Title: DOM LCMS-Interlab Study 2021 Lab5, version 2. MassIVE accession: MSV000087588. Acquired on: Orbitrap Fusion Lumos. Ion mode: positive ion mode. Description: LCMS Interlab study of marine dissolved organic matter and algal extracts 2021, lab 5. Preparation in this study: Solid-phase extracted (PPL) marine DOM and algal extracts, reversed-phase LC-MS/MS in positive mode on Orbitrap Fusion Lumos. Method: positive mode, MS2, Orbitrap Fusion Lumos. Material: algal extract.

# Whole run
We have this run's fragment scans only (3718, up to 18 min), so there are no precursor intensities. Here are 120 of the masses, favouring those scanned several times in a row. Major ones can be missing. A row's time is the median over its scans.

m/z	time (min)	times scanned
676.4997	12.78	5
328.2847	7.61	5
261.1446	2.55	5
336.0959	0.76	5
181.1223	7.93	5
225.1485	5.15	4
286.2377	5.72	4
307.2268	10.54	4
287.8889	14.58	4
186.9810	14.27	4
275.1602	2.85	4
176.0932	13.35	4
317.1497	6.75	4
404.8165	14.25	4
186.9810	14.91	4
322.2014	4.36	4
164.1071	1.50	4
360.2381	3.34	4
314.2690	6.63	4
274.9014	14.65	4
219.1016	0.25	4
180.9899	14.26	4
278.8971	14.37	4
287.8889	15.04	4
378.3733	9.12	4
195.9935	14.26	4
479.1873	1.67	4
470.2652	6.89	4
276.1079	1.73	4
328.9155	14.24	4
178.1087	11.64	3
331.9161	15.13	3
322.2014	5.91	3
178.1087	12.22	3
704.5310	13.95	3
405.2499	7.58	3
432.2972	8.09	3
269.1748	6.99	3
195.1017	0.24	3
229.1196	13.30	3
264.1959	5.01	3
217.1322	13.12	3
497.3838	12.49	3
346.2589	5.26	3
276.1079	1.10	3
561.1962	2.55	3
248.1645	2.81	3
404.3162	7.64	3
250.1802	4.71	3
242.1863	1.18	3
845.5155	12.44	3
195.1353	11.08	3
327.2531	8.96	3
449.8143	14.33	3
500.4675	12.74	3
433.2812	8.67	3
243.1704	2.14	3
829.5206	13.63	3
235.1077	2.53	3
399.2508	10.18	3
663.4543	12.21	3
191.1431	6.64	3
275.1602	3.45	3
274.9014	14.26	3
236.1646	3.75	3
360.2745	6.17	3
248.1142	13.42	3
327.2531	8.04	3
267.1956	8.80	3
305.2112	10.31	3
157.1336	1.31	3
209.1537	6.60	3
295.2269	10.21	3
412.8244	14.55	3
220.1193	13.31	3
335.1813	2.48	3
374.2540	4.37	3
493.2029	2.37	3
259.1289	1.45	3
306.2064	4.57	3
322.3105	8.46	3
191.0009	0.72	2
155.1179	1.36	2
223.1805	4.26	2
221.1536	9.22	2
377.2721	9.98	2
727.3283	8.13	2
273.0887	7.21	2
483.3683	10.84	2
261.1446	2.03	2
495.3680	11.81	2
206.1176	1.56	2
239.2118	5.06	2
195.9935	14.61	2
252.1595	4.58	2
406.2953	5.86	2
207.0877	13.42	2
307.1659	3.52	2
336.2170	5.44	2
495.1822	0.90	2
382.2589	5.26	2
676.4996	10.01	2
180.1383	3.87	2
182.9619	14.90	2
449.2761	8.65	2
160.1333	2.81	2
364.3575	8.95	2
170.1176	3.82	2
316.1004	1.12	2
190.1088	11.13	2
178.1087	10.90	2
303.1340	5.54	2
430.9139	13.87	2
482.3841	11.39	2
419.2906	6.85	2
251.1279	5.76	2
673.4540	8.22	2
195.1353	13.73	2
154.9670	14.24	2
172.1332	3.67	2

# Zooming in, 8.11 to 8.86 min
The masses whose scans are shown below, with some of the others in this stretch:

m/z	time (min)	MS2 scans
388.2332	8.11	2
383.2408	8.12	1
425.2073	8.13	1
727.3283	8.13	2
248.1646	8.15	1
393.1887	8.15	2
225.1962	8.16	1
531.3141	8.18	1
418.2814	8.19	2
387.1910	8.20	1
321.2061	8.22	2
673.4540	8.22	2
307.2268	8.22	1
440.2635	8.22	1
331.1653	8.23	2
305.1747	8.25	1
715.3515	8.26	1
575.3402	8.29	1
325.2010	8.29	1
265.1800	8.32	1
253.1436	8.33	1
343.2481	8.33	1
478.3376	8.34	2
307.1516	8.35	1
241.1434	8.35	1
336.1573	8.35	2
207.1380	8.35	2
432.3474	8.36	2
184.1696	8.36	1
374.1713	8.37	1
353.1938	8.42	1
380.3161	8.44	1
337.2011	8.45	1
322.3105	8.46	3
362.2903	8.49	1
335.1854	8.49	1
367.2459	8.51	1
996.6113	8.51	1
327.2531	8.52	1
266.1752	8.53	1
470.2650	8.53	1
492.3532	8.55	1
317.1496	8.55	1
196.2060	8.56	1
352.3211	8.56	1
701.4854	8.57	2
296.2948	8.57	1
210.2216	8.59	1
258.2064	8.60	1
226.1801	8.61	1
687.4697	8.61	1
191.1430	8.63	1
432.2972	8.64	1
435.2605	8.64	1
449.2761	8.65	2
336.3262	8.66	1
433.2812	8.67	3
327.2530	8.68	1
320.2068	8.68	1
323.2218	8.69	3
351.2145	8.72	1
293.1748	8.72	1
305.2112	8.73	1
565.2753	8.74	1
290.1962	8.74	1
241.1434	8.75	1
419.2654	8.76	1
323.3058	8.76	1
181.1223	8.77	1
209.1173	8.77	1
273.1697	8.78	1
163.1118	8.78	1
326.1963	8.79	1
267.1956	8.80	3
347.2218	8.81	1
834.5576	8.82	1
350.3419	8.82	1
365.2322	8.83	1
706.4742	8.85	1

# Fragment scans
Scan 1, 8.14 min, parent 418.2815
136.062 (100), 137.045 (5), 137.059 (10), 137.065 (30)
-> Ion C22H36N5O3+, likely [M+H]+ of C22H35N5O3; structure open. Estimated probability 0.73.
Peak assignments:
m/z 137.059 C8H9O2+
m/z 137.045 C5H5N4O+
m/z 136.062 C5H6N5+

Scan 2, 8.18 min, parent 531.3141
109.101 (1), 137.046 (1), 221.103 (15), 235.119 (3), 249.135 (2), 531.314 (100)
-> Low-mass fragments fit 137.046 C5H5N4O+. Formula candidates: C23H43N6O8+, score 0.23. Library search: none.

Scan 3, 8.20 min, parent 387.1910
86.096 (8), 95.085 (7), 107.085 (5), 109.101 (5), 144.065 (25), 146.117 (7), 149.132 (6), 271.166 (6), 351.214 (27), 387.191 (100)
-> Precursor loses HCl to 351.214. Low-mass fragments fit 149.132 C11H17+, 146.117 C7H16NO2+, 144.065 C6H10NO3+, 109.101 C8H13+, 107.085 C8H11+, 95.085 C7H11+, 86.096 C5H12N+. Often a marker: 86.096 (leucine or isoleucine immonium); isomers are possible. Formula: undetermined. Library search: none.

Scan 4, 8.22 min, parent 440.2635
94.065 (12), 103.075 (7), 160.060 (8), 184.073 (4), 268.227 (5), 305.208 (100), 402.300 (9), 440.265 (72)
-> Elutes with scan 1, and together they fit one molecule, C22H35N5O3, as [M+H]+ there and [M+Na]+ here. The ion is then C22H35N5NaO3+.
Peak assignments:
m/z 440.265 C22H35N5NaO3+ precursor
m/z 305.208 C17H30NaO3+
m/z 268.227 C16H30NO2+
m/z 103.075 C5H11O2+
m/z 94.065 C6H8N+

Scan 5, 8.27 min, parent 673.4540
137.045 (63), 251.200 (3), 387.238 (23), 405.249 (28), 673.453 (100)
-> Low-mass fragments fit 137.045 C5H5N4O+. Formula candidates: C37H61N4O7+, score 0.34. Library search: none.

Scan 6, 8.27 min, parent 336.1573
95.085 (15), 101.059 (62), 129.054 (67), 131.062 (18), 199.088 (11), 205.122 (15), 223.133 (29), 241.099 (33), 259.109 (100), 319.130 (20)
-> Ion C15H27ClNO5+, likely [M+NH4]+ of C15H23ClO5; structure open. Estimated probability 0.79.
Peak assignments:
m/z 319.130 C15H24ClO5+ loss of NH3
m/z 259.109 C13H20ClO3+ loss of C2H7NO2
m/z 241.099 C13H18ClO2+
m/z 223.133 C13H19O3+
m/z 205.122 C13H17O2+
m/z 199.088 C11H16ClO+
m/z 131.062 C7H12Cl+
m/z 129.054 C6H9O3+
m/z 101.059 C5H9O2+
m/z 95.085 C7H11+

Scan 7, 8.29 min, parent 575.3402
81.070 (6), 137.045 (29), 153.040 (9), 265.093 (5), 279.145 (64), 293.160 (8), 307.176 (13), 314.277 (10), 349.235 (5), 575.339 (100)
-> Low-mass fragments fit 137.045 C5H5N4O+, 81.070 C6H9+. Formula: undetermined. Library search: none.

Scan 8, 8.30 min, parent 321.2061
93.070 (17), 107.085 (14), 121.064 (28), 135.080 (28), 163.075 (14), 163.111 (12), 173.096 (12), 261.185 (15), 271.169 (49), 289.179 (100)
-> Ion C19H29O4+, likely [M+H]+ of C19H28O4; structure open. Estimated probability 0.79.
Ranked candidates for C19H28O4 [M+H]+:
CCC1=C(C=CC(=O)CCCCCCCC(=O)OC)CCC1=O: 0.18
none of these: 0.82
Peak assignments:
m/z 289.179 C18H25O3+ loss of CH4O
m/z 271.169 C18H23O2+
m/z 261.185 C17H25O2+ loss of C2H4O2
m/z 173.096 C12H13O+
m/z 163.111 C11H15O+
m/z 163.075 C10H11O2+
m/z 135.080 C9H11O+
m/z 121.064 C8H9O+
m/z 107.085 C8H11+
m/z 93.070 C7H9+

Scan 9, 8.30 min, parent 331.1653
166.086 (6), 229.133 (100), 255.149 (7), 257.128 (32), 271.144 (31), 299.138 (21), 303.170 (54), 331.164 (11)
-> Ion C18H23N2O4+, likely [M+H]+ of C18H22N2O4; structure open. Estimated probability 0.87.
Peak assignments:
m/z 331.164 C18H23N2O4+ precursor
m/z 303.170 C17H23N2O3+ loss of CO
m/z 299.138 C17H19N2O3+ loss of CH4O
m/z 271.144 C16H19N2O2+ loss of C2H4O2
m/z 257.128 C15H17N2O2+ loss of C3H6O2
m/z 255.149 C16H19N2O+ loss of C2H4O3
m/z 229.133 C14H17N2O+
m/z 166.086 C9H12NO2+

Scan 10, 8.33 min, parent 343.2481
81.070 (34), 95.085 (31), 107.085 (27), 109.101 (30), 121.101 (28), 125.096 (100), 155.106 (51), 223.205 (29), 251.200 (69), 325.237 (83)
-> Ion C19H35O5+, likely [M+H]+ of C19H34O5; structure open. Estimated probability 0.79.
Peak assignments:
m/z 325.237 C19H33O4+ loss of H2O
m/z 251.200 C16H27O2+ loss of C3H8O3
m/z 223.205 C15H27O+
m/z 155.106 C9H15O2+
m/z 125.096 C8H13O+
m/z 121.101 C9H13+
m/z 109.101 C8H13+
m/z 107.085 C8H11+
m/z 95.085 C7H11+
m/z 81.070 C6H9+

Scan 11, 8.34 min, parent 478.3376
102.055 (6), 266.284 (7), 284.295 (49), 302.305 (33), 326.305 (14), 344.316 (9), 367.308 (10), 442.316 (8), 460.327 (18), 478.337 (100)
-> The ion is C24H48NO8+. Estimated probability 0.96.
Peak assignments:
m/z 478.337 C24H48NO8+ precursor
m/z 460.327 C24H46NO7+ loss of H2O
m/z 442.316 C24H44NO6+ loss of 2 H2O
m/z 344.316 C20H42NO3+
m/z 326.305 C20H40NO2+
m/z 302.305 C18H40NO2+
m/z 284.295 C18H38NO+
m/z 266.284 C18H36N+
m/z 102.055 C4H8NO2+

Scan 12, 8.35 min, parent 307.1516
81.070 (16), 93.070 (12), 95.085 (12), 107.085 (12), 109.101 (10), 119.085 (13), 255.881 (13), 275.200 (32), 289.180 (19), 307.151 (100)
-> The ion is C15H24NaO5+. Another ion of the same compound would help confirm this. Estimated probability 0.97.
Peak assignments:
m/z 307.151 C15H24NaO5+ precursor
m/z 119.085 C9H11+
m/z 109.101 C8H13+
m/z 107.085 C8H11+
m/z 95.085 C7H11+
m/z 93.070 C7H9+
m/z 81.070 C6H9+

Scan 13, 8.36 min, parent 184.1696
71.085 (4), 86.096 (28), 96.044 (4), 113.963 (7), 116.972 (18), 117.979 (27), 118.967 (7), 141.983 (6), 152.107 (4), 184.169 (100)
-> Ion C11H22NO+, likely [M+H]+ of C11H21NO; structure open.

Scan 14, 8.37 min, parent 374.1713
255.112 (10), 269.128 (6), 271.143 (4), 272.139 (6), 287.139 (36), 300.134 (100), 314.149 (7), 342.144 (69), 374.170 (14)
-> Ion C19H24N3O5+, likely [M+H]+ of C19H23N3O5; structure open. Estimated probability 0.73.
Peak assignments:
m/z 374.170 C19H24N3O5+ precursor
m/z 342.144 C18H20N3O4+ loss of CH4O
m/z 314.149 C17H20N3O3+ loss of C2H4O2
m/z 300.134 C16H18N3O3+ loss of C3H6O2
m/z 287.139 C16H19N2O3+ loss of C3H5NO2
m/z 272.139 C15H18N3O2+
m/z 271.143 C16H19N2O2+
m/z 269.128 C16H17N2O2+
m/z 255.112 C15H15N2O2+

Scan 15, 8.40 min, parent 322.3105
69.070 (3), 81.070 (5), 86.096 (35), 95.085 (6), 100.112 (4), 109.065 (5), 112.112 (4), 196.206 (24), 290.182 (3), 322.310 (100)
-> Ion formula probably C21H40NO+. Estimated probability 0.79.
Peak assignments:
m/z 322.310 C21H40NO+ precursor
m/z 196.206 C13H26N+
m/z 112.112 C7H14N+
m/z 109.065 C7H9O+
m/z 100.112 C6H14N+
m/z 95.085 C7H11+
m/z 86.096 C5H12N+
m/z 81.070 C6H9+
m/z 69.070 C5H9+

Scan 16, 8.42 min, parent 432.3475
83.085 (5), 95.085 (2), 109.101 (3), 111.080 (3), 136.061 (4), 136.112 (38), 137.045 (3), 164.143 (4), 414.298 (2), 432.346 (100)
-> Ion formula probably C27H46NO3+. Estimated probability 0.65.
Peak assignments:
m/z 432.346 C27H46NO3+ precursor
m/z 164.143 C11H18N+
m/z 136.112 C9H14N+
m/z 111.080 C7H11O+
m/z 109.101 C8H13+
m/z 95.085 C7H11+
m/z 83.085 C6H11+

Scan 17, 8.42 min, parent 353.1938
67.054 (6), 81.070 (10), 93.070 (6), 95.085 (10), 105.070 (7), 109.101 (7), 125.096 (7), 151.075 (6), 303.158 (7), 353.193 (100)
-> Low-mass fragments fit 151.075 C9H11O2+, 125.096 C8H13O+, 109.101 C8H13+, 105.070 C8H9+, 95.085 C7H11+, 93.070 C7H9+, 81.070 C6H9+, 67.054 C5H7+. Formula candidates: C17H30NaO6+, score 0.40. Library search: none.

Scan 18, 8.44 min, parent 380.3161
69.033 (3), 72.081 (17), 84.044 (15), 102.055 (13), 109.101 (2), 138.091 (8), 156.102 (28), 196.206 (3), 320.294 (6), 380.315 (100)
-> The ion is C23H42NO3+. Estimated probability 0.98.
Peak assignments:
m/z 380.315 C23H42NO3+ precursor
m/z 320.294 C21H38NO+ loss of C2H4O2
m/z 196.206 C13H26N+
m/z 156.102 C8H14NO2+
m/z 138.091 C8H12NO+
m/z 109.101 C8H13+
m/z 102.055 C4H8NO2+
m/z 84.044 C4H6NO+
m/z 72.081 C4H10N+
m/z 69.033 C4H5O+

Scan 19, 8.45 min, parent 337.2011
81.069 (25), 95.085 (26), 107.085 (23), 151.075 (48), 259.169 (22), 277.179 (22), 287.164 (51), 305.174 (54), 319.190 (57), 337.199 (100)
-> The ion is C19H29O5+. Estimated probability 0.99.
Peak assignments:
m/z 337.199 C19H29O5+ precursor
m/z 319.190 C19H27O4+ loss of H2O
m/z 305.174 C18H25O4+ loss of CH4O
m/z 287.164 C18H23O3+
m/z 277.179 C17H25O3+ loss of C2H4O2
m/z 259.169 C17H23O2+ loss of C2H6O3
m/z 151.075 C9H11O2+
m/z 107.085 C8H11+
m/z 95.085 C7H11+
m/z 81.069 C6H9+

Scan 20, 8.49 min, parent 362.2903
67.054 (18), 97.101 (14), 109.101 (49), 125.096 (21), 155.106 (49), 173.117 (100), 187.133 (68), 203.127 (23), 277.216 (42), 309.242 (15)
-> Ion C19H40NO5+, likely [M+NH4]+ of C19H36O5; structure open. Estimated probability 0.97.
Peak assignments:
m/z 309.242 C19H33O3+ loss of 2 H2O + NH3
m/z 277.216 C18H29O2+
m/z 203.127 C10H19O4+
m/z 187.133 C10H19O3+
m/z 173.117 C9H17O3+
m/z 155.106 C9H15O2+
m/z 125.096 C8H13O+
m/z 109.101 C8H13+
m/z 97.101 C7H13+
m/z 67.054 C5H7+

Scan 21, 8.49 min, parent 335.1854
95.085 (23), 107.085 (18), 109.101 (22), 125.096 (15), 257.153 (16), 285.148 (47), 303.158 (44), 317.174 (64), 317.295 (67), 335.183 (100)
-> The ion is C19H27O5+. Estimated probability 0.99.
Peak assignments:
m/z 335.183 C19H27O5+ precursor
m/z 317.174 C19H25O4+ loss of H2O
m/z 303.158 C18H23O4+ loss of CH4O
m/z 285.148 C18H21O3+
m/z 257.153 C17H21O2+ loss of C2H6O3
m/z 125.096 C8H13O+
m/z 109.101 C8H13+
m/z 107.085 C8H11+
m/z 95.085 C7H11+

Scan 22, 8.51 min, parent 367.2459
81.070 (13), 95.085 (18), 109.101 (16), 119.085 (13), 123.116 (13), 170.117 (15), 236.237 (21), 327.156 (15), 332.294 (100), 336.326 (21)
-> Elutes with scan 20, and the two masses fit one molecule, C19H36O5, as [M+NH4]+ there and [M+Na]+ here. That would make the ion C19H36NaO5+.

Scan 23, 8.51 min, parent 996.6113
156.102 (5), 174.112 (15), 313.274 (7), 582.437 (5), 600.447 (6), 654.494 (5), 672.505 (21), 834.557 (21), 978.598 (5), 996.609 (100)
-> Precursor loses H2O to 978.598, C6H10O5 to 834.557, C12H20O10 to 672.505. Low-mass fragments fit 174.112 C8H16NO3+, 156.102 C8H14NO2+. Formula: undetermined. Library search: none.

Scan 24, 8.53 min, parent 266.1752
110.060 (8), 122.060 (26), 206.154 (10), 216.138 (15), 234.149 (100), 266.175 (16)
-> The ion is C15H24NO3+. Estimated probability 1.00.
Peak assignments:
m/z 266.175 C15H24NO3+ precursor
m/z 234.149 C14H20NO2+ loss of CH4O
m/z 216.138 C14H18NO+
m/z 206.154 C13H20NO+ loss of C2H4O2
m/z 122.060 C7H8NO+
m/z 110.060 C6H8NO+

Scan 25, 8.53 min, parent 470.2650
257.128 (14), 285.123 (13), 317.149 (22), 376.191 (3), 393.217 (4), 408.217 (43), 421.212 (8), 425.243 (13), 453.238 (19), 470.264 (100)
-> The ion is C26H36N3O5+. Estimated probability 0.92.
Peak assignments:
m/z 470.264 C26H36N3O5+ precursor
m/z 453.238 C26H33N2O5+ loss of NH3
m/z 425.243 C25H33N2O4+ loss of CH3NO
m/z 421.212 C25H29N2O4+
m/z 408.217 C25H30NO4+ loss of CH6N2O
m/z 393.217 C24H29N2O3+ loss of C2H7NO2
m/z 376.191 C24H26NO3+
m/z 317.149 C17H21N2O4+
m/z 285.123 C16H17N2O3+
m/z 257.128 C15H17N2O2+

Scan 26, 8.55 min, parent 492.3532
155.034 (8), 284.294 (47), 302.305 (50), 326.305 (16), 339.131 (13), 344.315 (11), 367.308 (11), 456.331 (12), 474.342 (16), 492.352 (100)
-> Ion C25H50NO8+, likely [M+H]+ of C25H49NO8; structure open. Estimated probability 0.83.
Peak assignments:
m/z 492.352 C25H50NO8+ precursor
m/z 474.342 C25H48NO7+ loss of H2O
m/z 456.331 C25H46NO6+ loss of 2 H2O
m/z 344.315 C20H42NO3+
m/z 326.305 C20H40NO2+
m/z 302.305 C18H40NO2+
m/z 284.294 C18H38NO+
m/z 155.034 C7H7O4+

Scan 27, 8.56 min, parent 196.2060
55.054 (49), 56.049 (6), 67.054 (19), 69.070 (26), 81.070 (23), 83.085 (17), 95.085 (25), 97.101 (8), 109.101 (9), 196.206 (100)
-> The ion is C13H26N+. Estimated probability 1.00.
Peak assignments:
m/z 196.206 C13H26N+ precursor
m/z 109.101 C8H13+ loss of C5H13N
m/z 97.101 C7H13+ loss of C6H13N
m/z 95.085 C7H11+
m/z 83.085 C6H11+
m/z 81.070 C6H9+
m/z 69.070 C5H9+
m/z 67.054 C5H7+
m/z 56.049 C3H6N+
m/z 55.054 C4H7+

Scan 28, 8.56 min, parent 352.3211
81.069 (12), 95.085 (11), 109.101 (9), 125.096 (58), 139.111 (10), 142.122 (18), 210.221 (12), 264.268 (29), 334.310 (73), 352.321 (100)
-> Ion C22H42NO2+, likely [M+H]+ of C22H41NO2; structure open. Estimated probability 0.82.
Peak assignments:
m/z 352.321 C22H42NO2+ precursor
m/z 334.310 C22H40NO+ loss of H2O
m/z 264.268 C18H34N+ loss of C4H8O2
m/z 210.221 C14H28N+
m/z 142.122 C8H16NO+
m/z 139.111 C9H15O+
m/z 125.096 C8H13O+
m/z 109.101 C8H13+
m/z 95.085 C7H11+
m/z 81.069 C6H9+

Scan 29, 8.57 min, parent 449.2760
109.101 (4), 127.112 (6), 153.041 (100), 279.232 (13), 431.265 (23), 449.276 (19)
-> Precursor loses H2O to 431.265. Formula candidates: C23H37N4O5+, score 0.81. The first would be C23H36N4O5 as [M+H]+. Under C23H37N4O5+: assigned ions: 431.265 C23H35N4O4+, 279.232 C18H31O2+, 153.041 C5H5N4O2+, 127.112 C8H15O+, 109.101 C8H13+. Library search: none.

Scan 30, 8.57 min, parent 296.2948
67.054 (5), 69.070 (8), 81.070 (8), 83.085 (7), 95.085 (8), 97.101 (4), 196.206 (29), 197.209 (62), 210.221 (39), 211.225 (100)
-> The ion is C19H38NO+. A better scan would help confirm this. Much of the strong signal is not assigned to this ion.

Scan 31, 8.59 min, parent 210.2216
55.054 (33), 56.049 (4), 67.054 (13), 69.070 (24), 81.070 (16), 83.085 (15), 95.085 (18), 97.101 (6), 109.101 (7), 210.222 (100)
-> The ion is C14H28N+. Estimated probability 1.00.
Peak assignments:
m/z 210.222 C14H28N+ precursor
m/z 109.101 C8H13+
m/z 97.101 C7H13+
m/z 95.085 C7H11+
m/z 83.085 C6H11+
m/z 81.070 C6H9+
m/z 69.070 C5H9+
m/z 67.054 C5H7+
m/z 56.049 C3H6N+
m/z 55.054 C4H7+

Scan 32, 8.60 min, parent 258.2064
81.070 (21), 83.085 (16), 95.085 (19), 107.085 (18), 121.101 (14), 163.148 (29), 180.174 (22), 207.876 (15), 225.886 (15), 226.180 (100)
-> Ion C14H28NO3+, likely [M+H]+ of C14H27NO3; structure open. Estimated probability 0.95.
Peak assignments:
m/z 226.180 C13H24NO2+ loss of CH4O
m/z 180.174 C12H22N+ loss of C2H6O3
m/z 163.148 C12H19+
m/z 121.101 C9H13+
m/z 107.085 C8H11+
m/z 95.085 C7H11+
m/z 83.085 C6H11+
m/z 81.070 C6H9+

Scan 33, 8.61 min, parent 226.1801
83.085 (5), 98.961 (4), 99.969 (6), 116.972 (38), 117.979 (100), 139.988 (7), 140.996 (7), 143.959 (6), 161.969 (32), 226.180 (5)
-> The ion is C13H24NO2+. A better scan would help confirm this. Much of the strong signal is not assigned to this ion.

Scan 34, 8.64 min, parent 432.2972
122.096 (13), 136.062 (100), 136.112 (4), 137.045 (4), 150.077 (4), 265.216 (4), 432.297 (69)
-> Ion formula probably C23H38N5O3+. Estimated probability 0.56.
Peak assignments:
m/z 432.297 C23H38N5O3+ precursor
m/z 265.216 C17H29O2+
m/z 150.077 C6H8N5+
m/z 137.045 C5H5N4O+
m/z 136.112 C9H14N+
m/z 136.062 C5H6N5+
m/z 122.096 C8H12N+

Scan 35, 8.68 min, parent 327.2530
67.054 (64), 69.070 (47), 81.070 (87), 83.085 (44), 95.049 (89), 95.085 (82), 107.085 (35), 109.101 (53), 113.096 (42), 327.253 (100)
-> The ion is C19H35O4+. Estimated probability 1.00.
Peak assignments:
m/z 327.253 C19H35O4+ precursor
m/z 113.096 C7H13O+
m/z 109.101 C8H13+
m/z 107.085 C8H11+
m/z 95.085 C7H11+
m/z 95.049 C6H7O+
m/z 83.085 C6H11+
m/z 81.070 C6H9+
m/z 69.070 C5H9+
m/z 67.054 C5H7+

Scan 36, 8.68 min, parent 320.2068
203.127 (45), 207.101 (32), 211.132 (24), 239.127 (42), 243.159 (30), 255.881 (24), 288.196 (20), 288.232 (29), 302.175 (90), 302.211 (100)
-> Ion C15H30NO6+, likely [M+NH4]+ of C15H26O6; structure open. A better scan would help confirm this. Estimated probability 0.93.
Peak assignments:
m/z 243.159 C13H23O4+ loss of C2H7NO2
m/z 239.127 C13H19O4+
m/z 211.132 C12H19O3+
m/z 207.101 C12H15O3+
m/z 203.127 C10H19O4+

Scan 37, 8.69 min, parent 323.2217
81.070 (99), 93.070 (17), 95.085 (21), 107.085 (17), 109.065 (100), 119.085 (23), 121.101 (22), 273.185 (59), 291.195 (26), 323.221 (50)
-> The ion is C19H31O4+. Estimated probability 1.00.
Peak assignments:
m/z 323.221 C19H31O4+ precursor
m/z 291.195 C18H27O3+ loss of CH4O
m/z 273.185 C18H25O2+
m/z 121.101 C9H13+
m/z 119.085 C9H11+
m/z 109.065 C7H9O+
m/z 107.085 C8H11+
m/z 95.085 C7H11+
m/z 93.070 C7H9+
m/z 81.070 C6H9+

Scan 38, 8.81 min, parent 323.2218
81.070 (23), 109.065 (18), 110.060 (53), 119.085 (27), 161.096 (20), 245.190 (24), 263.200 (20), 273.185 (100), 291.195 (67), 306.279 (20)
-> The ion is C19H31O4+. Estimated probability 1.00.
Peak assignments:
m/z 291.195 C18H27O3+ loss of CH4O
m/z 273.185 C18H25O2+
m/z 263.200 C17H27O2+ loss of C2H4O2
m/z 245.190 C17H25O+ loss of C2H6O3
m/z 161.096 C11H13O+
m/z 119.085 C9H11+
m/z 109.065 C7H9O+
m/z 81.070 C6H9+

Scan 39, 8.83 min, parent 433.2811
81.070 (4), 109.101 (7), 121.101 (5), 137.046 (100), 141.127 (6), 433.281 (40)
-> Ion formula probably C23H37N4O4+. Estimated probability 0.65.
Peak assignments:
m/z 433.281 C23H37N4O4+ precursor
m/z 141.127 C9H17O+
m/z 137.046 C5H5N4O+
m/z 121.101 C9H13+
m/z 109.101 C8H13+
m/z 81.070 C6H9+

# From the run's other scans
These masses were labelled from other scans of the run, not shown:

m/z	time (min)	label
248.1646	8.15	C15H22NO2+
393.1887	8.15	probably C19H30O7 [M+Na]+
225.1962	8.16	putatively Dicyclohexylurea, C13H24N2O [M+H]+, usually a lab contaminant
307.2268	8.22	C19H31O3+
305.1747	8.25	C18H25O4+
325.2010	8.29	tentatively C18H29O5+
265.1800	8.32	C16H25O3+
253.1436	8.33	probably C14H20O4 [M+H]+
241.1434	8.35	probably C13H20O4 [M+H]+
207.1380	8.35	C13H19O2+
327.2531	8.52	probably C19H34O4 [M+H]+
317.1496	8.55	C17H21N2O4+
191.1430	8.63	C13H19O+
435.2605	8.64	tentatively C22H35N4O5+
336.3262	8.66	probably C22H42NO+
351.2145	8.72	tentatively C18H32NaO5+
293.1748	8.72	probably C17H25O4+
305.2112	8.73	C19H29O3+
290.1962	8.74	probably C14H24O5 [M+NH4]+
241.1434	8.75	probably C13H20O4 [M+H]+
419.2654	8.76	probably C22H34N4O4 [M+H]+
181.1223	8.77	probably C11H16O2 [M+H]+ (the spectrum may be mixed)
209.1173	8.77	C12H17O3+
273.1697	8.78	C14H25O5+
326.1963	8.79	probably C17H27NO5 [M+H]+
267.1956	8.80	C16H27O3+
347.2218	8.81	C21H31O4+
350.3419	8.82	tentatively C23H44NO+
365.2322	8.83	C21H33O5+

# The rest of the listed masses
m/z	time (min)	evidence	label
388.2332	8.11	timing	probably [M+NH4]+ of the molecule that gives 393.1887 (C19H30O7)
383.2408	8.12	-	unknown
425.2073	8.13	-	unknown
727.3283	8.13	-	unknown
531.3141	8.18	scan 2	unknown
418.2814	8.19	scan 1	probably C22H35N5O3 [M+H]+
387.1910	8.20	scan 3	unknown
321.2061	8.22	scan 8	probably C19H28O4 [M+H]+
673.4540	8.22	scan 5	unknown
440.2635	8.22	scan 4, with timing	probably [M+Na]+ of the molecule that gives 418.2814 (C22H35N5O3)
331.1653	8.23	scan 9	probably C18H22N2O4 [M+H]+
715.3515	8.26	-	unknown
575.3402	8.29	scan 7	unknown
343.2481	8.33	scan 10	probably C19H34O5 [M+H]+
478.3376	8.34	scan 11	C24H48NO8+
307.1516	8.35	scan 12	probably C15H24NaO5+
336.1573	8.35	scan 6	probably C15H23ClO5 [M+NH4]+
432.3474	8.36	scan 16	tentatively C27H46NO3+
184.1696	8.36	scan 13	probably C11H21NO [M+H]+
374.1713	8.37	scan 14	probably C19H23N3O5 [M+H]+
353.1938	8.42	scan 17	unknown
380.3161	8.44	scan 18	C23H42NO3+
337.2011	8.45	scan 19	C19H29O5+
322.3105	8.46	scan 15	tentatively C21H40NO+
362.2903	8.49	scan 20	probably C19H36O5 [M+NH4]+
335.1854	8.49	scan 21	C19H27O5+
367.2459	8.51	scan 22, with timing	probably [M+Na]+ of the molecule that gives 362.2903 (C19H36O5)
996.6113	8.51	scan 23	unknown
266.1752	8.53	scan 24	C15H24NO3+
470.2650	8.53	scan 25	C26H36N3O5+
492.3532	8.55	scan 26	probably C25H49NO8 [M+H]+
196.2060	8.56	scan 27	C13H26N+
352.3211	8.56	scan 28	probably C22H41NO2 [M+H]+
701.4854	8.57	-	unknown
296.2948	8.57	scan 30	probably C19H38NO+ (the spectrum may be mixed)
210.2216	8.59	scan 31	C14H28N+
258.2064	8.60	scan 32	probably C14H27NO3 [M+H]+
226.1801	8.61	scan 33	probably C13H24NO2+ (the spectrum may be mixed)
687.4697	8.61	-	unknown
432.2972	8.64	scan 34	tentatively C23H38N5O3+
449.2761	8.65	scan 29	unknown
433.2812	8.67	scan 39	tentatively C23H37N4O4+
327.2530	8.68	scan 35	C19H35O4+
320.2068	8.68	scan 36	probably C15H26O6 [M+NH4]+
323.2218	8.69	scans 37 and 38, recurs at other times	C19H31O4+ (perhaps background, or a peak's tail)
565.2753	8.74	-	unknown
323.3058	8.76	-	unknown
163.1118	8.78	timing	probably [M+H-H2O]+ of the molecule that gives 181.1223 (C11H16O2)
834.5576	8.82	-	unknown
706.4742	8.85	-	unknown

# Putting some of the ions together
- At 8.15 min, 2 masses probably come from one molecule, C19H30O7: 393.1887 [M+Na]+ and 388.2332 [M+NH4]+.
- At 8.19 min, 2 masses probably come from one molecule, C22H35N5O3: 418.2814 [M+H]+ and 440.2635 [M+Na]+.
- At 8.49 min, 2 masses probably come from one molecule, C19H36O5: 362.2903 [M+NH4]+ and 367.2459 [M+Na]+.
- At 8.77 min, 2 masses probably come from one molecule, C11H16O2: 181.1223 [M+H]+ and 163.1118 [M+H-H2O]+.